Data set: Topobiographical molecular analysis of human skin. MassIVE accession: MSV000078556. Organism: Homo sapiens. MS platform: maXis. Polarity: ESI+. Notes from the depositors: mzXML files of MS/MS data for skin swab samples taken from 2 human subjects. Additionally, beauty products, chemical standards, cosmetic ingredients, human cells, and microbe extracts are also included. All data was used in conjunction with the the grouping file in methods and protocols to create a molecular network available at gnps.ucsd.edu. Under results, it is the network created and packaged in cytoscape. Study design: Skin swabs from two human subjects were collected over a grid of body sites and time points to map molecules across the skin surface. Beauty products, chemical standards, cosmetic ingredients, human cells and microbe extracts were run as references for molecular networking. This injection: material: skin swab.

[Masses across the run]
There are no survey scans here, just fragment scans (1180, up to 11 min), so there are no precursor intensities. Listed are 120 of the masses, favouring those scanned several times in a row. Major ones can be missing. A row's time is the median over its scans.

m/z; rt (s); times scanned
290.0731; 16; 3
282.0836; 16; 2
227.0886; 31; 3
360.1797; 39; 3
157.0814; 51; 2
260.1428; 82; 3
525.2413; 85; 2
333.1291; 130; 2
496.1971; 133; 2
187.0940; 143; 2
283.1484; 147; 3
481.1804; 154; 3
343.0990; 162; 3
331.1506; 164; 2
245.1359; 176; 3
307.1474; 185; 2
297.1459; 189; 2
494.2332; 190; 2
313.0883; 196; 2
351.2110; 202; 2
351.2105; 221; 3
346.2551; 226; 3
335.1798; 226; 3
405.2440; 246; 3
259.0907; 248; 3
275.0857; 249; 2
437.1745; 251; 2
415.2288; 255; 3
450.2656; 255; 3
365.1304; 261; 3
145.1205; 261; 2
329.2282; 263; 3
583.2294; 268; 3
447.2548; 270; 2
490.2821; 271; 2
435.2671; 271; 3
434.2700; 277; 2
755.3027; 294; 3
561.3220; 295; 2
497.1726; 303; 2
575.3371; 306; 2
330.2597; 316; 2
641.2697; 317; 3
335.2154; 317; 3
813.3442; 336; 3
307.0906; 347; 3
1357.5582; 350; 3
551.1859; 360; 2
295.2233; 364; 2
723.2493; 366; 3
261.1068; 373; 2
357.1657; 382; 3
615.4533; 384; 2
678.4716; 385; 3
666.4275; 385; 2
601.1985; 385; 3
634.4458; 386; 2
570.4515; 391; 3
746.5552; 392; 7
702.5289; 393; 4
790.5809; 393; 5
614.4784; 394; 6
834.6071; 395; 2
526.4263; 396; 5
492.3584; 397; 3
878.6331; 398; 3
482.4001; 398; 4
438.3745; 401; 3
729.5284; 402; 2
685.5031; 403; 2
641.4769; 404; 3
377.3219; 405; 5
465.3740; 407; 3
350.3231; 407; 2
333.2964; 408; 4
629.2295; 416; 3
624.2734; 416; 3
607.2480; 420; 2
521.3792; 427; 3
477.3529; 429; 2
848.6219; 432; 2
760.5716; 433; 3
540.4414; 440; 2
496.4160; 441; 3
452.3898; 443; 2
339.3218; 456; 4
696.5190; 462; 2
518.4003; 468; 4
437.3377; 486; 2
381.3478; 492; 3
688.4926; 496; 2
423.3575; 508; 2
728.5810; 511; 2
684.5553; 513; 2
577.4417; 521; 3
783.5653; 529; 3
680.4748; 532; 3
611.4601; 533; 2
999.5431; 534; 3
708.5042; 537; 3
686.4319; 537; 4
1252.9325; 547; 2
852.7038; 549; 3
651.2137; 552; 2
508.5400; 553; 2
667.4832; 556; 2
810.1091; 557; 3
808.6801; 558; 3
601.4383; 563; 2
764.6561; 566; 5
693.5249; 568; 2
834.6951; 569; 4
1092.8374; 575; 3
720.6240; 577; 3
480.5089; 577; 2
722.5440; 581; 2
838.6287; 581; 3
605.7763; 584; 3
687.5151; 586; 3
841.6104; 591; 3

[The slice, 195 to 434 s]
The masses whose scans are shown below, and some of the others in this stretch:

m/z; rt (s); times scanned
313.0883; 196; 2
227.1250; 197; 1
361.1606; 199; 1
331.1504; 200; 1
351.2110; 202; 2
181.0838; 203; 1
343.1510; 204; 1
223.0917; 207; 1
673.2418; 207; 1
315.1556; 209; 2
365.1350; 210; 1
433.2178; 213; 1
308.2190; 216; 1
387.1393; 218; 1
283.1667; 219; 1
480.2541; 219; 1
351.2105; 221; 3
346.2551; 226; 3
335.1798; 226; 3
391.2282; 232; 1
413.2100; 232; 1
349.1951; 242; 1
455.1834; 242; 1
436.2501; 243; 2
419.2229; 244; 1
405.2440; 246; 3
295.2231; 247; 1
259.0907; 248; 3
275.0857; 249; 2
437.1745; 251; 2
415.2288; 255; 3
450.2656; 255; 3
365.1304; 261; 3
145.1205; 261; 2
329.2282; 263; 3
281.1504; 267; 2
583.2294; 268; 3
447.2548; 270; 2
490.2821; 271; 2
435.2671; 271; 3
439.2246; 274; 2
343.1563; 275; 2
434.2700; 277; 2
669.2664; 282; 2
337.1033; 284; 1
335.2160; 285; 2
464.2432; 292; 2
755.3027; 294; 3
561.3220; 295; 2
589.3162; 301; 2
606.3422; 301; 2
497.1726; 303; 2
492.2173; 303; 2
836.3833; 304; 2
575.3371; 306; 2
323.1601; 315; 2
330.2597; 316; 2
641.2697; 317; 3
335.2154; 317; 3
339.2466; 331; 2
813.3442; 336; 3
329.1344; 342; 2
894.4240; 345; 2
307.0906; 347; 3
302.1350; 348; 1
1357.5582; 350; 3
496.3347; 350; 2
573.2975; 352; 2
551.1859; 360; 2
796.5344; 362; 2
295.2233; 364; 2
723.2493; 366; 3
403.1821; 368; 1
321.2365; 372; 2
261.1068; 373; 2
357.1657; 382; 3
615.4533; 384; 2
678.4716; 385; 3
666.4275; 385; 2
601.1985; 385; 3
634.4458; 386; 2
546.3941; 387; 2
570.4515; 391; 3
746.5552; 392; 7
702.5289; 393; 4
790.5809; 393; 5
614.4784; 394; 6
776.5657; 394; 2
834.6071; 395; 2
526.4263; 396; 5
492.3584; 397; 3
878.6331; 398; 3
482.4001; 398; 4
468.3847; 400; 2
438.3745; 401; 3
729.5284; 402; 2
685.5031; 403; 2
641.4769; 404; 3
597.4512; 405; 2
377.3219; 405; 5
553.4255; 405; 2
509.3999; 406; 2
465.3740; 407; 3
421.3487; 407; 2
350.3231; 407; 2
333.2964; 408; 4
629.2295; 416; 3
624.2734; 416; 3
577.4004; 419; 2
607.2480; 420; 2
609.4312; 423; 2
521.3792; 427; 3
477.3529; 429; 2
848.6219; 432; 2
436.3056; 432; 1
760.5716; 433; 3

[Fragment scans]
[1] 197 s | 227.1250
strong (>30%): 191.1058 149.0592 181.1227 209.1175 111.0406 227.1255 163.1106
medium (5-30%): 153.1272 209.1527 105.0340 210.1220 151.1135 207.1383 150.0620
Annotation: Ion formula probably C12H19O4+. This scan alone may not settle the call.
Annotated peaks:
105.0340 C7H5O+
149.0592 C9H9O2+
153.1272 C10H17O+ (loss of C2H2O3)
163.1106 C11H15O+ (loss of CH2O2 + H2O)
181.1227 C11H17O2+ (loss of CH2O2)
191.1058 C12H15O2+ (loss of 2 H2O)
209.1175 C12H17O3+ (loss of H2O)
227.1255 C12H19O4+ precursor

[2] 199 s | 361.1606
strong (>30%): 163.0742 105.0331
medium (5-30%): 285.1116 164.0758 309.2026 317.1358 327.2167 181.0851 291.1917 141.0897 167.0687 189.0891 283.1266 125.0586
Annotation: Ion formula probably C20H25O6+. This scan alone may not settle the call.
Annotated peaks:
105.0331 C7H5O+
125.0586 C7H9O2+
141.0897 C8H13O2+
163.0742 C10H11O2+ (loss of C10H14O4)
167.0687 C9H11O3+ (loss of C11H14O3)
181.0851 C10H13O3+ (loss of C10H12O3)
189.0891 C12H13O2+ (loss of C8H12O4)
285.1116 C17H17O4+ (loss of C3H8O2)
317.1358 C18H21O5+ (loss of C2H4O)

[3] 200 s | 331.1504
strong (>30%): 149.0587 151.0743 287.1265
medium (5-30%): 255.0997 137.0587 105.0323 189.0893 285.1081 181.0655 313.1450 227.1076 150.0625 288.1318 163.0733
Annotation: Ion formula probably C19H23O5+. This scan alone may not settle the call.
Annotated peaks:
105.0323 C7H5O+
137.0587 C8H9O2+ (loss of C11H14O3)
149.0587 C9H9O2+ (loss of C10H14O3)
151.0743 C9H11O2+ (loss of C10H12O3)
163.0733 C10H11O2+ (loss of C9H12O3)
181.0655 C13H9O+ (loss of C6H14O4)
189.0893 C12H13O2+ (loss of C7H10O3)
227.1076 C15H15O2+ (loss of C4H8O3)
255.0997 C16H15O3+ (loss of C3H8O2)
285.1081 C17H17O4+ (loss of C2H6O)
287.1265 C17H19O4+ (loss of C2H4O)
313.1450 C19H21O4+ (loss of H2O)

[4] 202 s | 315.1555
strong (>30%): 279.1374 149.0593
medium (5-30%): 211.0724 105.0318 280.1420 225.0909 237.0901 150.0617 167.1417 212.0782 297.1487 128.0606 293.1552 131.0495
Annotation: Reads as calcium adduct ion (CaC13H27N2O4+).

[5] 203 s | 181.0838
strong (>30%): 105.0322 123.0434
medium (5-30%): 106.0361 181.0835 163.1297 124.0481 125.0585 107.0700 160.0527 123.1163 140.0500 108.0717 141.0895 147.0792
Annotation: Likely formula C10H12O3 ([M+H]+, ion C10H13O3+). This scan alone may not settle the call.
Annotated peaks:
105.0322 C7H5O+ (loss of C3H8O2)
123.0434 C7H7O2+ (loss of C3H6O)
125.0585 C7H9O2+ (loss of C3H4O)
181.0835 C10H13O3+ precursor
Candidates for C10H12O3 [M+H]+, with the chance of each:
2-hydroxypropyl benzoate, CC(O)COC(=O)c1ccccc1 0.08
3-hydroxypropyl benzoate, O=C(OCCCO)c1ccccc1 0.05
other 0.87

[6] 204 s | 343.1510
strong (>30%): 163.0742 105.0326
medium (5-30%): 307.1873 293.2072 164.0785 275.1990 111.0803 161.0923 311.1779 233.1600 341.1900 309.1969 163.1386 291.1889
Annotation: [M+H]+ of C20H22O5; a weak lead is Di(propylene glycol) dibenzoate, CC(COCC(C)OC(=O)c1ccccc1)OC(=O)c1ccccc1 or something close to it.
Annotated peaks:
105.0326 C7H5O+
111.0803 C7H11O+
163.0742 C10H11O2+ (loss of C10H12O3)
Candidates for C20H22O5 [M+H]+, with the chance of each:
Di(propylene glycol) dibenzoate, CC(COCC(C)OC(=O)c1ccccc1)OC(=O)c1ccccc1 0.43
2-(2-benzoyloxypropoxy)propyl benzoate, CC(COC(=O)c1ccccc1)OCC(C)OC(=O)c1ccccc1 0.21
3-(3-benzoyloxypropoxy)propyl benzoate, O=C(OCCCOCCCOC(=O)c1ccccc1)c1ccccc1 0.11
other 0.25

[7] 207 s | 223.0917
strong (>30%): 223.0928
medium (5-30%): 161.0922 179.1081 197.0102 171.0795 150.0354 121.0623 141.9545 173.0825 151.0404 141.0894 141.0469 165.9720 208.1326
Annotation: Composition C10H16NaO4+; not identified further. This ion alone may not settle the call.

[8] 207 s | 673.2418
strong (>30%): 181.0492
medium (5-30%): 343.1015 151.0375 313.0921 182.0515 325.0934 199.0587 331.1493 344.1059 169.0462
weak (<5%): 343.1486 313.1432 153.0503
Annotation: Likely formula C34H40O14 ([M+H]+, ion C34H41O14+). Class: Tannins.
Annotated peaks:
151.0375 C8H7O3+
181.0492 C9H9O4+
199.0587 C9H11O5+
313.0921 C14H17O8+
313.1432 C19H21O4+
325.0934 C15H17O8+
343.1015 C15H19O9+

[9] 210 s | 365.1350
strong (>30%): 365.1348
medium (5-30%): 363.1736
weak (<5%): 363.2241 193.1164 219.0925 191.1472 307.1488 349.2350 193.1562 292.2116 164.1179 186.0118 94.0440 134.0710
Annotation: Ion formula probably C20H22NaO5+. This ion alone may not settle the call.

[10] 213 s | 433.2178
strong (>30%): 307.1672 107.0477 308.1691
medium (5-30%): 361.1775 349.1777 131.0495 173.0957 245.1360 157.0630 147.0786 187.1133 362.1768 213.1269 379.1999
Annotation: Likely formula C24H32O7 ([M+H]+, ion C24H33O7+). This scan alone may not settle the call.
Annotated peaks:
107.0477 C7H7O+
131.0495 C9H7O+
147.0786 C10H11O+
157.0630 C11H9O+
173.0957 C12H13O+
213.1269 C15H17O+
245.1360 C12H21O5+ (loss of C12H12O2)
307.1672 C21H23O2+
349.1777 C23H25O3+
361.1775 C24H25O3+

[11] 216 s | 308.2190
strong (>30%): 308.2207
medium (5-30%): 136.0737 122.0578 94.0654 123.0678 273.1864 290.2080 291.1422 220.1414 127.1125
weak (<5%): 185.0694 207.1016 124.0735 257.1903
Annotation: Ion formula probably C18H30NO3+. This scan alone may not settle the call.

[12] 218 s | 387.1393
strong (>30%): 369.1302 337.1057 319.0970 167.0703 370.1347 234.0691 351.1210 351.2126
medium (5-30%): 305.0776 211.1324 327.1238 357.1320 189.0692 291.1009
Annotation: Ion formula probably C21H23O7+.
Annotated peaks:
167.0703 C9H11O3+
189.0692 C15H9+ (loss of C6H14O7)
291.1009 C19H15O3+
305.0776 C19H13O4+
319.0970 C20H15O4+
327.1238 C19H19O5+ (loss of C2H4O2)
337.1057 C20H17O5+
351.1210 C21H19O5+ (loss of 2 H2O)
357.1320 C20H21O6+ (loss of CH2O)
369.1302 C21H21O6+ (loss of H2O)
Candidates for C21H22O7 [M+H]+, with the chance of each:
COc1cc(C2Oc3c(OC)cc(C=CC=O)cc3C2CO)cc(OC)c1O 0.28
other 0.72

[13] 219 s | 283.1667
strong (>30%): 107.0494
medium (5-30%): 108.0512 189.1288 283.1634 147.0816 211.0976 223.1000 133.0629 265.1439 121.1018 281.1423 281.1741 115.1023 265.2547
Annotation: Ion formula probably C19H23O2+. This scan alone may not settle the call.
Annotated peaks:
107.0494 C7H7O+ (loss of C12H16O)
121.1018 C9H13+ (loss of C10H10O2)
133.0629 C9H9O+ (loss of C10H14O)

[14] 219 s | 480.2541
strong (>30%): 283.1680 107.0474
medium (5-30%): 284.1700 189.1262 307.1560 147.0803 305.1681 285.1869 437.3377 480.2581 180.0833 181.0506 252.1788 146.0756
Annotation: Likely OCC1OC(OC(CCCCc2ccc(O)cc2)CCc2ccc(O)cc2)C(O)C(O)C1O or a close isomer (C25H34O8, [M+NH4]+). This scan alone may not settle the call.
Annotated peaks:
107.0474 C7H7O+
147.0803 C10H11O+
189.1262 C13H17O+
252.1788 C11H26NO5+
283.1680 C19H23O2+ (loss of C6H15NO6)
480.2581 C25H38NO8+ precursor
Candidates for C25H34O8 [M+NH4]+, with the chance of each:
OCC1OC(OC(CCCCc2ccc(O)cc2)CCc2ccc(O)cc2)C(O)C(O)C1O 0.42
OCC1OC(Oc2ccc(CCCCC(O)CCc3ccc(O)cc3)cc2)C(O)C(O)C1O 0.03
other 0.55

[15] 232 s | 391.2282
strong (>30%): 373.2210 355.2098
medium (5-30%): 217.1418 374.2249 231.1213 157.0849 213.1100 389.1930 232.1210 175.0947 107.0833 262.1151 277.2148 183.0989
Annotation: Ion formula probably C19H35O8+.
Annotated peaks:
107.0833 C8H11+
157.0849 C8H13O3+
175.0947 C8H15O4+
183.0989 C10H15O3+
213.1100 C11H17O4+ (loss of C8H18O4)
217.1418 C11H21O4+ (loss of C8H14O4)
231.1213 C11H19O5+ (loss of C8H16O3)
277.2148 C18H29O2+
355.2098 C19H31O6+ (loss of 2 H2O)
373.2210 C19H33O7+ (loss of H2O)

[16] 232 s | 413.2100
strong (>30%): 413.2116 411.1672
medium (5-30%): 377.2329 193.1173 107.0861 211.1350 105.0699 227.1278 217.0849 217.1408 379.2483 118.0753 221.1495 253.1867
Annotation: Ion formula probably C19H34NaO8+. This ion alone may not settle the call.

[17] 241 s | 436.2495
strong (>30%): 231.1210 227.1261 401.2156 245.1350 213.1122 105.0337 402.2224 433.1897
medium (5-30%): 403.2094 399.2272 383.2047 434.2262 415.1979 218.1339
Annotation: Composition C20H38NO9+; not identified further. This scan alone may not settle the call.
Annotated peaks:
105.0337 C7H5O+
213.1122 C11H17O4+
227.1261 C12H19O4+
231.1210 C11H19O5+
245.1350 C12H21O5+ (loss of C8H17NO4)
383.2047 C20H31O7+ (loss of 2 H2O + NH3)
401.2156 C20H33O8+ (loss of H2O + NH3)

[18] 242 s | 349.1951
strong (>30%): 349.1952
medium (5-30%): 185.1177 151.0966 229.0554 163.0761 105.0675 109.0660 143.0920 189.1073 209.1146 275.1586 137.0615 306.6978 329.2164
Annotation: Ion formula probably C18H30NaO5+. This ion alone may not settle the call.

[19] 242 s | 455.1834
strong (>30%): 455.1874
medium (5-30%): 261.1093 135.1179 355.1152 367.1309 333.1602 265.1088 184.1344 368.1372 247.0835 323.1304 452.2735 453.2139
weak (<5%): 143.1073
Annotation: Ion formula probably C20H32NaO10+. This ion alone may not settle the call.

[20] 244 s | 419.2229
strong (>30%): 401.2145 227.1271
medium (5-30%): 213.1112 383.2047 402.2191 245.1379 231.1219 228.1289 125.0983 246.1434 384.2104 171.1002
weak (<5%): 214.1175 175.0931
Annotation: Ion formula probably C20H35O9+.
Annotated peaks:
171.1002 C9H15O3+
213.1112 C11H17O4+
227.1271 C12H19O4+ (loss of C8H16O5)
231.1219 C11H19O5+ (loss of C9H16O4)
245.1379 C12H21O5+ (loss of C8H14O4)
383.2047 C20H31O7+ (loss of 2 H2O)
401.2145 C20H33O8+ (loss of H2O)

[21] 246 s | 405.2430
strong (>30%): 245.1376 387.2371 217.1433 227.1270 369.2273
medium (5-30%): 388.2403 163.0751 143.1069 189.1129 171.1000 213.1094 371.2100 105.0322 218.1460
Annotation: Ion formula probably C20H37O8+.
Annotated peaks:
105.0322 C7H5O+
143.1069 C8H15O2+
163.0751 C10H11O2+
171.1000 C9H15O3+
189.1129 C9H17O4+
213.1094 C11H17O4+ (loss of C9H20O4)
217.1433 C11H21O4+ (loss of C9H16O4)
227.1270 C12H19O4+ (loss of C8H18O4)
245.1376 C12H21O5+ (loss of C8H16O3)
369.2273 C20H33O6+ (loss of 2 H2O)
387.2371 C20H35O7+ (loss of H2O)

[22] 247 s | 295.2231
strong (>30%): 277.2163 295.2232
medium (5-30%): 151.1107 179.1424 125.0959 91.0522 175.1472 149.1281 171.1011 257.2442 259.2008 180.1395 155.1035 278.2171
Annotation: Ion formula probably C18H31O3+. This scan alone may not settle the call.
Annotated peaks:
91.0522 C7H7+
125.0959 C8H13O+ (loss of C10H18O2)
151.1107 C10H15O+ (loss of C8H16O2)
171.1011 C9H15O3+ (loss of C9H16)
175.1472 C13H19+ (loss of C5H12O3)
179.1424 C12H19O+ (loss of C6H12O2)
277.2163 C18H29O2+ (loss of H2O)
295.2232 C18H31O3+ precursor

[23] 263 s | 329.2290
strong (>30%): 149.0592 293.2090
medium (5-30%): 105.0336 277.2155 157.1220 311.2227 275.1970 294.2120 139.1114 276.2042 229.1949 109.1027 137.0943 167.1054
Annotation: Ion formula probably C18H33O5+. This scan alone may not settle the call.
Annotated peaks:
105.0336 C7H5O+
137.0943 C9H13O+ (loss of C9H20O4)
139.1114 C9H15O+ (loss of C9H18O4)
149.0592 C9H9O2+
157.1220 C9H17O2+ (loss of C9H16O3)
167.1054 C10H15O2+ (loss of C8H18O3)
229.1949 C17H25+
275.1970 C18H27O2+ (loss of 3 H2O)
293.2090 C18H29O3+ (loss of 2 H2O)
311.2227 C18H31O4+ (loss of H2O)

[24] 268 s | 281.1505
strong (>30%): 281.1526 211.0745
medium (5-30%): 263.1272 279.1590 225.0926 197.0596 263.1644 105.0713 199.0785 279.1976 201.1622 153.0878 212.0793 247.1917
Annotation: Ion formula probably C19H21O2+. This scan alone may not settle the call.

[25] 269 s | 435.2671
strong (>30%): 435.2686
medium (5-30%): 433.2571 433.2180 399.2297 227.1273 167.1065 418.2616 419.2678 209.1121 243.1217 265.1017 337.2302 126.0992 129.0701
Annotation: Ion formula probably C23H40NaO6+. This ion alone may not settle the call.

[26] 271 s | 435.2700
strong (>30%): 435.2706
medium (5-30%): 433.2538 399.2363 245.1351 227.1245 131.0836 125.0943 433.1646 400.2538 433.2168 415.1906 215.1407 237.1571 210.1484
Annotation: Ion formula probably C23H40NaO6+. This ion alone may not settle the call.

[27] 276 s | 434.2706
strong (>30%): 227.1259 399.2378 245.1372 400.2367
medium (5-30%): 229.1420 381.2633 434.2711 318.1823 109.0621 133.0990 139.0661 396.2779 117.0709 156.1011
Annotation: Ion formula probably C21H40NO8+.
Annotated peaks:
117.0709 C9H9+
133.0990 C10H13+
156.1011 C8H14NO2+
227.1259 C12H19O4+
229.1420 C12H21O4+
245.1372 C12H21O5+ (loss of C9H19NO3)
399.2378 C21H35O7+ (loss of H2O + NH3)
434.2711 C21H40NO8+ precursor

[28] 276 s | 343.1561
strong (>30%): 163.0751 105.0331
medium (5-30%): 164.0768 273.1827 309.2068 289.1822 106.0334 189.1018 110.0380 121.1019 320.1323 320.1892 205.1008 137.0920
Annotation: Likely Di(propylene glycol) dibenzoate, CC(COCC(C)OC(=O)c1ccccc1)OC(=O)c1ccccc1 or a close isomer (C20H22O5, [M+H]+).
Annotated peaks:
105.0331 C7H5O+
121.1019 C9H13+
163.0751 C10H11O2+ (loss of C10H12O3)
205.1008 C16H13+ (loss of C4H10O5)
Candidates for C20H22O5 [M+H]+, with the chance of each:
Di(propylene glycol) dibenzoate, CC(COCC(C)OC(=O)c1ccccc1)OC(=O)c1ccccc1 0.35
2-(2-benzoyloxypropoxy)propyl benzoate, CC(COC(=O)c1ccccc1)OCC(C)OC(=O)c1ccccc1 0.22
3-(3-benzoyloxypropoxy)propyl benzoate, O=C(OCCCOCCCOC(=O)c1ccccc1)c1ccccc1 0.11
3-(2-benzoyloxypropoxy)propyl benzoate, CC(COCCCOC(=O)c1ccccc1)OC(=O)c1ccccc1 0.03
other 0.29

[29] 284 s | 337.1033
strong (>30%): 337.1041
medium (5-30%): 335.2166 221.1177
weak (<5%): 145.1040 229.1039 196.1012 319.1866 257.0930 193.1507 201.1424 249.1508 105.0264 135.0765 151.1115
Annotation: Ion formula probably C18H18NaO5+. This ion alone may not settle the call.

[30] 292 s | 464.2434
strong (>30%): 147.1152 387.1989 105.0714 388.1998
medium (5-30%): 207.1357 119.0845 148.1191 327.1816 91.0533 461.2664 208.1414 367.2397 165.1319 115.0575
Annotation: Ion formula probably C28H34NO5+.
Annotated peaks:
91.0533 C7H7+
119.0845 C9H11+
147.1152 C11H15+
207.1357 C13H19O2+
Candidates for C28H33NO5 [M+H]+, with the chance of each:
COc1cc2c(cc1OC)CN(Cc1cc(=O)c(OCc3c(C)c(C)cc(C)c3C)co1)CC2 0.38
other 0.62

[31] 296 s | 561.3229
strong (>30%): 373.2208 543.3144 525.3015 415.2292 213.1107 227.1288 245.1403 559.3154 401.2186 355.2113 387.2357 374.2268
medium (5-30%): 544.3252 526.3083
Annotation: Ion formula probably C28H49O11+.
Annotated peaks:
213.1107 C11H17O4+
227.1288 C12H19O4+
355.2113 C19H31O6+
373.2208 C19H33O7+ (loss of C9H16O4)
387.2357 C20H35O7+ (loss of C8H14O4)
401.2186 C20H33O8+ (loss of C8H16O3)
415.2292 C21H35O8+ (loss of C7H14O3)
525.3015 C28H45O9+ (loss of 2 H2O)
543.3144 C28H47O10+ (loss of H2O)

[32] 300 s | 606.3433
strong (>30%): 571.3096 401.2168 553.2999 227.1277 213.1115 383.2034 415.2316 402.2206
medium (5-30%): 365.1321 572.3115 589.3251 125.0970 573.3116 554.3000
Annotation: Ion formula probably C29H52NO12+. Class: Glycerolipids.
Annotated peaks:
125.0970 C8H13O+
213.1115 C11H17O4+
227.1277 C12H19O4+
383.2034 C20H31O7+
401.2168 C20H33O8+
415.2316 C21H35O8+ (loss of C8H17NO4)
553.2999 C29H45O10+ (loss of 2 H2O + NH3)
571.3096 C29H47O11+ (loss of H2O + NH3)
589.3251 C29H49O12+ (loss of NH3)

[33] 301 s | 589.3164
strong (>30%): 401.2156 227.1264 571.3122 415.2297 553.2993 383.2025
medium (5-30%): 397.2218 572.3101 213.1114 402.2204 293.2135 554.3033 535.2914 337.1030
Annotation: Ion formula probably C29H49O12+.
Annotated peaks:
213.1114 C11H17O4+
227.1264 C12H19O4+
383.2025 C20H31O7+
397.2218 C21H33O7+ (loss of C8H16O5)
401.2156 C20H33O8+ (loss of C9H16O4)
415.2297 C21H35O8+ (loss of C8H14O4)
535.2914 C29H43O9+ (loss of 3 H2O)
553.2993 C29H45O10+ (loss of 2 H2O)
571.3122 C29H47O11+ (loss of H2O)

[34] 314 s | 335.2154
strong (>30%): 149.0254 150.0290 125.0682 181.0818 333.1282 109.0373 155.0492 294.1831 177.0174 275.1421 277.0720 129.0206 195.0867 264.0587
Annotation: Ion formula probably C18H32NaO4+. This ion alone may not settle the call.

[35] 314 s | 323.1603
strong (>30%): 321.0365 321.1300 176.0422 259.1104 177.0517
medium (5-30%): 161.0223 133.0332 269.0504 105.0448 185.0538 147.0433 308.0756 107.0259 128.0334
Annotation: Ion formula probably C21H23O3+. This scan alone may not settle the call.

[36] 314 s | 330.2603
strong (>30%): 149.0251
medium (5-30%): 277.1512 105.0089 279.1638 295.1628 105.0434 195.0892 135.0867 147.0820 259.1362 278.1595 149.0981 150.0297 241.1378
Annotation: Ion formula probably C18H36NO4+. This scan alone may not settle the call.

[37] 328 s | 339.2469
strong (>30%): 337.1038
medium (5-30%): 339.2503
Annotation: Ion formula probably C18H36NaO4+. This scan alone may not settle the call. Some main peaks are unassigned, so the spectrum may be mixed.

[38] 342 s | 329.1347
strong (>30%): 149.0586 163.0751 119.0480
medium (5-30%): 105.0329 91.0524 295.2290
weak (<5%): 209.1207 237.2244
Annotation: Ion formula probably C19H21O5+. This scan alone may not settle the call.
Annotated peaks:
91.0524 C7H7+
105.0329 C7H5O+
119.0480 C8H7O+
149.0586 C9H9O2+ (loss of C10H12O3)
163.0751 C10H11O2+ (loss of C9H10O3)

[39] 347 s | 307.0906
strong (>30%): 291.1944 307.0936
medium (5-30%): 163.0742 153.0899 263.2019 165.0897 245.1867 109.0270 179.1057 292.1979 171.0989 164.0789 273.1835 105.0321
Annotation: Ion formula probably C17H16NaO4+.

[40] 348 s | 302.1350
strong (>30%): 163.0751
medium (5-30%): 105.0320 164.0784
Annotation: [M+NH4]+ of C17H16O4, probably CC(COC(=O)c1ccccc1)OC(=O)c1ccccc1. Class: Benzene and substituted derivatives.
Annotated peaks:
105.0320 C7H5O+ benzoyl
163.0751 C10H11O2+ (loss of C7H9NO2)
Candidates for C17H16O4 [M+NH4]+, with the chance of each:
CC(COC(=O)c1ccccc1)OC(=O)c1ccccc1 0.80
other 0.20

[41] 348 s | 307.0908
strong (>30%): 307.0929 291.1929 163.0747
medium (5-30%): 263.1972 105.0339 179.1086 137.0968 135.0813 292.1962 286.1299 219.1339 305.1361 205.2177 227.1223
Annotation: Appears at about the same time as scan 40, and together they fit one molecule, C17H16O4, as [M+NH4]+ there and [M+Na]+ here. The ion is then C17H16NaO4+.

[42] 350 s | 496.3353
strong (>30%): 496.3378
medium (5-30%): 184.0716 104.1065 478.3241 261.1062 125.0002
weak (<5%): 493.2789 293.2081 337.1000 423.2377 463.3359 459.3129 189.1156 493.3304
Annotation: Ion formula probably C24H51NO7P+.
Annotated peaks:
104.1065 C5H14NO+
125.0002 C2H6O4P+
184.0716 C5H15NO4P+
261.1062 C8H22O7P+
478.3241 C24H49NO6P+ (loss of H2O)
496.3378 C24H51NO7P+ precursor

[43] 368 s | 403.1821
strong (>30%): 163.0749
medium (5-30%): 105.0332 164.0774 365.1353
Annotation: Ion formula probably C21H27N2O6+.
Annotated peaks:
105.0332 C7H5O+
163.0749 C10H11O2+

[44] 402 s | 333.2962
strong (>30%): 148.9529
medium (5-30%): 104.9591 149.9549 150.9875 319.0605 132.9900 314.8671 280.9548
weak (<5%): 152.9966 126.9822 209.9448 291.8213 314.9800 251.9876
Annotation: Ion formula probably C19H41O4+. This scan alone may not settle the call. Some main peaks are unassigned, so the spectrum may be mixed.

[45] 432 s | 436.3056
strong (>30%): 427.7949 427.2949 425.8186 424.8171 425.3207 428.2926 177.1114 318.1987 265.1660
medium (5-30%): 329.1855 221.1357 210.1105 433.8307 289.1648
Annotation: Ion formula probably C23H43NNaO5+. This ion alone may not settle the call. Some main peaks are unassigned, so the spectrum may be mixed.

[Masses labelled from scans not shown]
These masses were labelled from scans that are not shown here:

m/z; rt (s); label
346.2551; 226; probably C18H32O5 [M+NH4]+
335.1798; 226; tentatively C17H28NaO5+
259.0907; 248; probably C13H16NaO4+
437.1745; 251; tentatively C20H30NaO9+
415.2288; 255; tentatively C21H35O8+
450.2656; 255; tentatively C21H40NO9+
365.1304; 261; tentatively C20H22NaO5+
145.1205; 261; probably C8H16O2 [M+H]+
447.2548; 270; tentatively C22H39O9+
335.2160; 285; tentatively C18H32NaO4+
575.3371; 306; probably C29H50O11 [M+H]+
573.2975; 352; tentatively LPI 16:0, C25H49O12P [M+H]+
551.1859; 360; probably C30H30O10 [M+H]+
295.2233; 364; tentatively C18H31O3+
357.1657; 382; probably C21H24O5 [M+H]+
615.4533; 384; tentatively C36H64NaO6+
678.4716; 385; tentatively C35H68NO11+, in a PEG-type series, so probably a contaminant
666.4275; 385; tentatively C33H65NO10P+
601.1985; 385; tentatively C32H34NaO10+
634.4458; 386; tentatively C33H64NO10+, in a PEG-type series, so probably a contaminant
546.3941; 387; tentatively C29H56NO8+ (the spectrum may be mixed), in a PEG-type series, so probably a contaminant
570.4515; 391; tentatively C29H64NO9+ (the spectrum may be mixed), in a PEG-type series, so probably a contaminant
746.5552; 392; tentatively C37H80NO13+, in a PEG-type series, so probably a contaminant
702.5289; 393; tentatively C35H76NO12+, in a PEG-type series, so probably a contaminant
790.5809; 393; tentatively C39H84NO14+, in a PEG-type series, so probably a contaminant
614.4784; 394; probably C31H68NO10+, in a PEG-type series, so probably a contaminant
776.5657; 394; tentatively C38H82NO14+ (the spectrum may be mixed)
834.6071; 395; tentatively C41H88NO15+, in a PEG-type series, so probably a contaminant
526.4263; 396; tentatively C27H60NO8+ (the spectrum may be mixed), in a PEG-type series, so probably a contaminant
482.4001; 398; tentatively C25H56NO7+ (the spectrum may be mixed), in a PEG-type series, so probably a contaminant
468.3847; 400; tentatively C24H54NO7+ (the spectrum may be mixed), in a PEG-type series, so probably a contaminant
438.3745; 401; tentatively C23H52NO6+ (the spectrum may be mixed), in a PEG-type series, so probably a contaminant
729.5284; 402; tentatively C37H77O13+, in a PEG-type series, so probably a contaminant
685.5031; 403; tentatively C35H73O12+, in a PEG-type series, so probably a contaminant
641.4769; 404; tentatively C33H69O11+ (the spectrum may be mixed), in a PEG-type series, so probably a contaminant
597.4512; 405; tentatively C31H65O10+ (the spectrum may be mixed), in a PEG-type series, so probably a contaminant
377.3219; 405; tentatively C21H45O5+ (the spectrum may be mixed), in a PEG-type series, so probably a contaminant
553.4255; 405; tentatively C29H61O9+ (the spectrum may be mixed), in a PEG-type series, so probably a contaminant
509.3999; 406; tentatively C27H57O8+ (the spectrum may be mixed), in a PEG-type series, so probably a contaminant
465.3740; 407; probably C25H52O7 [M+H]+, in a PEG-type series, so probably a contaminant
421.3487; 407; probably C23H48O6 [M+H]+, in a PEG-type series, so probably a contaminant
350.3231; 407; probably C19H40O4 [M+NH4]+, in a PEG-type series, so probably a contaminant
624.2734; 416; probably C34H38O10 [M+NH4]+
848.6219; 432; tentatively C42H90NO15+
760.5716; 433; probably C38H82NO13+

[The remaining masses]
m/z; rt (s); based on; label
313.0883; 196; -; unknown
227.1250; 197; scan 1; tentatively C12H19O4+
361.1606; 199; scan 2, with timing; probably [2M+H]+ of the molecule that gives 181.0838 (C10H12O3)
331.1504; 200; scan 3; tentatively C19H23O5+
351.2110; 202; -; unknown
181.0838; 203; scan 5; probably C10H12O3 [M+H]+
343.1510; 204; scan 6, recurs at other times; tentatively Di(propylene glycol) dibenzoate or an isomer, C20H22O5 [M+H]+, usually a lab contaminant (perhaps background, or a peak's tail)
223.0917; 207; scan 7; probably C10H16NaO4+
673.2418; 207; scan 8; probably C34H40O14 [M+H]+
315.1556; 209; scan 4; probably a calcium adduct ion
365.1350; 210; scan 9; tentatively C20H22NaO5+
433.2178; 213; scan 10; probably C24H32O7 [M+H]+
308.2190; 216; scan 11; tentatively C18H30NO3+
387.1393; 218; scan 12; tentatively C21H23O7+
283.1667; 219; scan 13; tentatively C19H23O2+
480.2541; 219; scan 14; likely OCC1OC(OC(CCCCc2ccc(O)cc2)CCc2ccc(O)cc2)C(O)C(O)C1O or an isomer, C25H34O8 [M+NH4]+
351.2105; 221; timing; probably [M+Na]+ of the molecule that gives 346.2551 (C18H32O5)
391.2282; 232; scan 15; tentatively C19H35O8+
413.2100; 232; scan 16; tentatively C19H34NaO8+
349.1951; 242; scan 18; tentatively C18H30NaO5+
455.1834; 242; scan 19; tentatively C20H32NaO10+
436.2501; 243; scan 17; probably C20H38NO9+
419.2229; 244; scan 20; tentatively C20H35O9+
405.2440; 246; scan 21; tentatively C20H37O8+
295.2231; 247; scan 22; tentatively C18H31O3+
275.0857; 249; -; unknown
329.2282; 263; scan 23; tentatively C18H33O5+
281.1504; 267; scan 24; tentatively C19H21O2+
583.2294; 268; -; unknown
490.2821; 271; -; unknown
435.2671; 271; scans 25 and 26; tentatively C23H40NaO6+
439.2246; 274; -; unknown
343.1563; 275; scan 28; likely Di(propylene glycol) dibenzoate or an isomer, C20H22O5 [M+H]+, usually a lab contaminant
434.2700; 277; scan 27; tentatively C21H40NO8+
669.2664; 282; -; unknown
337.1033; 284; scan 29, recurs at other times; tentatively C18H18NaO5+ (perhaps background, or a peak's tail)
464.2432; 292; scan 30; tentatively C28H34NO5+
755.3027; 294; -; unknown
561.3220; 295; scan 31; tentatively C28H49O11+
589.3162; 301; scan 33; tentatively C29H49O12+
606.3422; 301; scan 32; tentatively C29H52NO12+
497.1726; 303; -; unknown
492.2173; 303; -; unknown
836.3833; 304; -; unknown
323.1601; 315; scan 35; tentatively C21H23O3+
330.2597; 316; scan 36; tentatively C18H36NO4+
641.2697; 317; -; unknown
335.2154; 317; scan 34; tentatively C18H32NaO4+
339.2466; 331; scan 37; tentatively C18H36NaO4+ (the spectrum may be mixed)
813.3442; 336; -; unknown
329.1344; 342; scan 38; tentatively C19H21O5+
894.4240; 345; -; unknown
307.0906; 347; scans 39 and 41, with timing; probably [M+Na]+ of the molecule that gives 302.1350 (likely CC(COC(=O)c1ccccc1)OC(=O)c1ccccc1), usually a lab contaminant
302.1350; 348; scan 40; likely CC(COC(=O)c1ccccc1)OC(=O)c1ccccc1, C17H16O4 [M+NH4]+, usually a lab contaminant
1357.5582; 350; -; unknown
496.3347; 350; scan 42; tentatively C24H51NO7P+
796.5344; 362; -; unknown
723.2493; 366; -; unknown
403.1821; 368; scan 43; tentatively C21H27N2O6+
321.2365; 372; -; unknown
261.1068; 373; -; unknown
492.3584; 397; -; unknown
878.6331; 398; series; probably an ethoxylated polymer, one of a series 44.026 Da apart in neutral mass
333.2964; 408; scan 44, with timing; probably [M+H]+ of the molecule that gives 350.3231 (C19H40O4), in a PEG-type series, so probably a contaminant
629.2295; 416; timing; probably [M+Na]+ of the molecule that gives 624.2734 (C34H38O10)
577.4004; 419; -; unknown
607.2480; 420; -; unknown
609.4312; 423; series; probably an ethoxylated polymer, one of a series 44.026 Da apart in neutral mass
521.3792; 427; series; probably an ethoxylated polymer, one of a series 44.026 Da apart in neutral mass
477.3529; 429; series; probably an ethoxylated polymer, one of a series 44.026 Da apart in neutral mass
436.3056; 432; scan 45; tentatively C23H43NNaO5+ (the spectrum may be mixed)

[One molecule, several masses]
- At 203 s, 2 masses probably come from one molecule, C10H12O3: 181.0838 [M+H]+ and 361.1606 [2M+H]+.
- At 226 s, 2 masses probably come from one molecule, C18H32O5: 346.2551 [M+NH4]+ and 351.2105 [M+Na]+.
- At 348 s, 2 masses probably come from one molecule, likely CC(COC(=O)c1ccccc1)OC(=O)c1ccccc1 (C17H16O4), usually a lab contaminant: 302.1350 [M+NH4]+ and 307.0906 [M+Na]+.
- At 407 s, 2 masses probably come from one molecule, C19H40O4, in a PEG-type series, so probably a contaminant: 350.3231 [M+NH4]+ and 333.2964 [M+H]+.
- At 416 s, 2 masses probably come from one molecule, C34H38O10: 624.2734 [M+NH4]+ and 629.2295 [M+Na]+.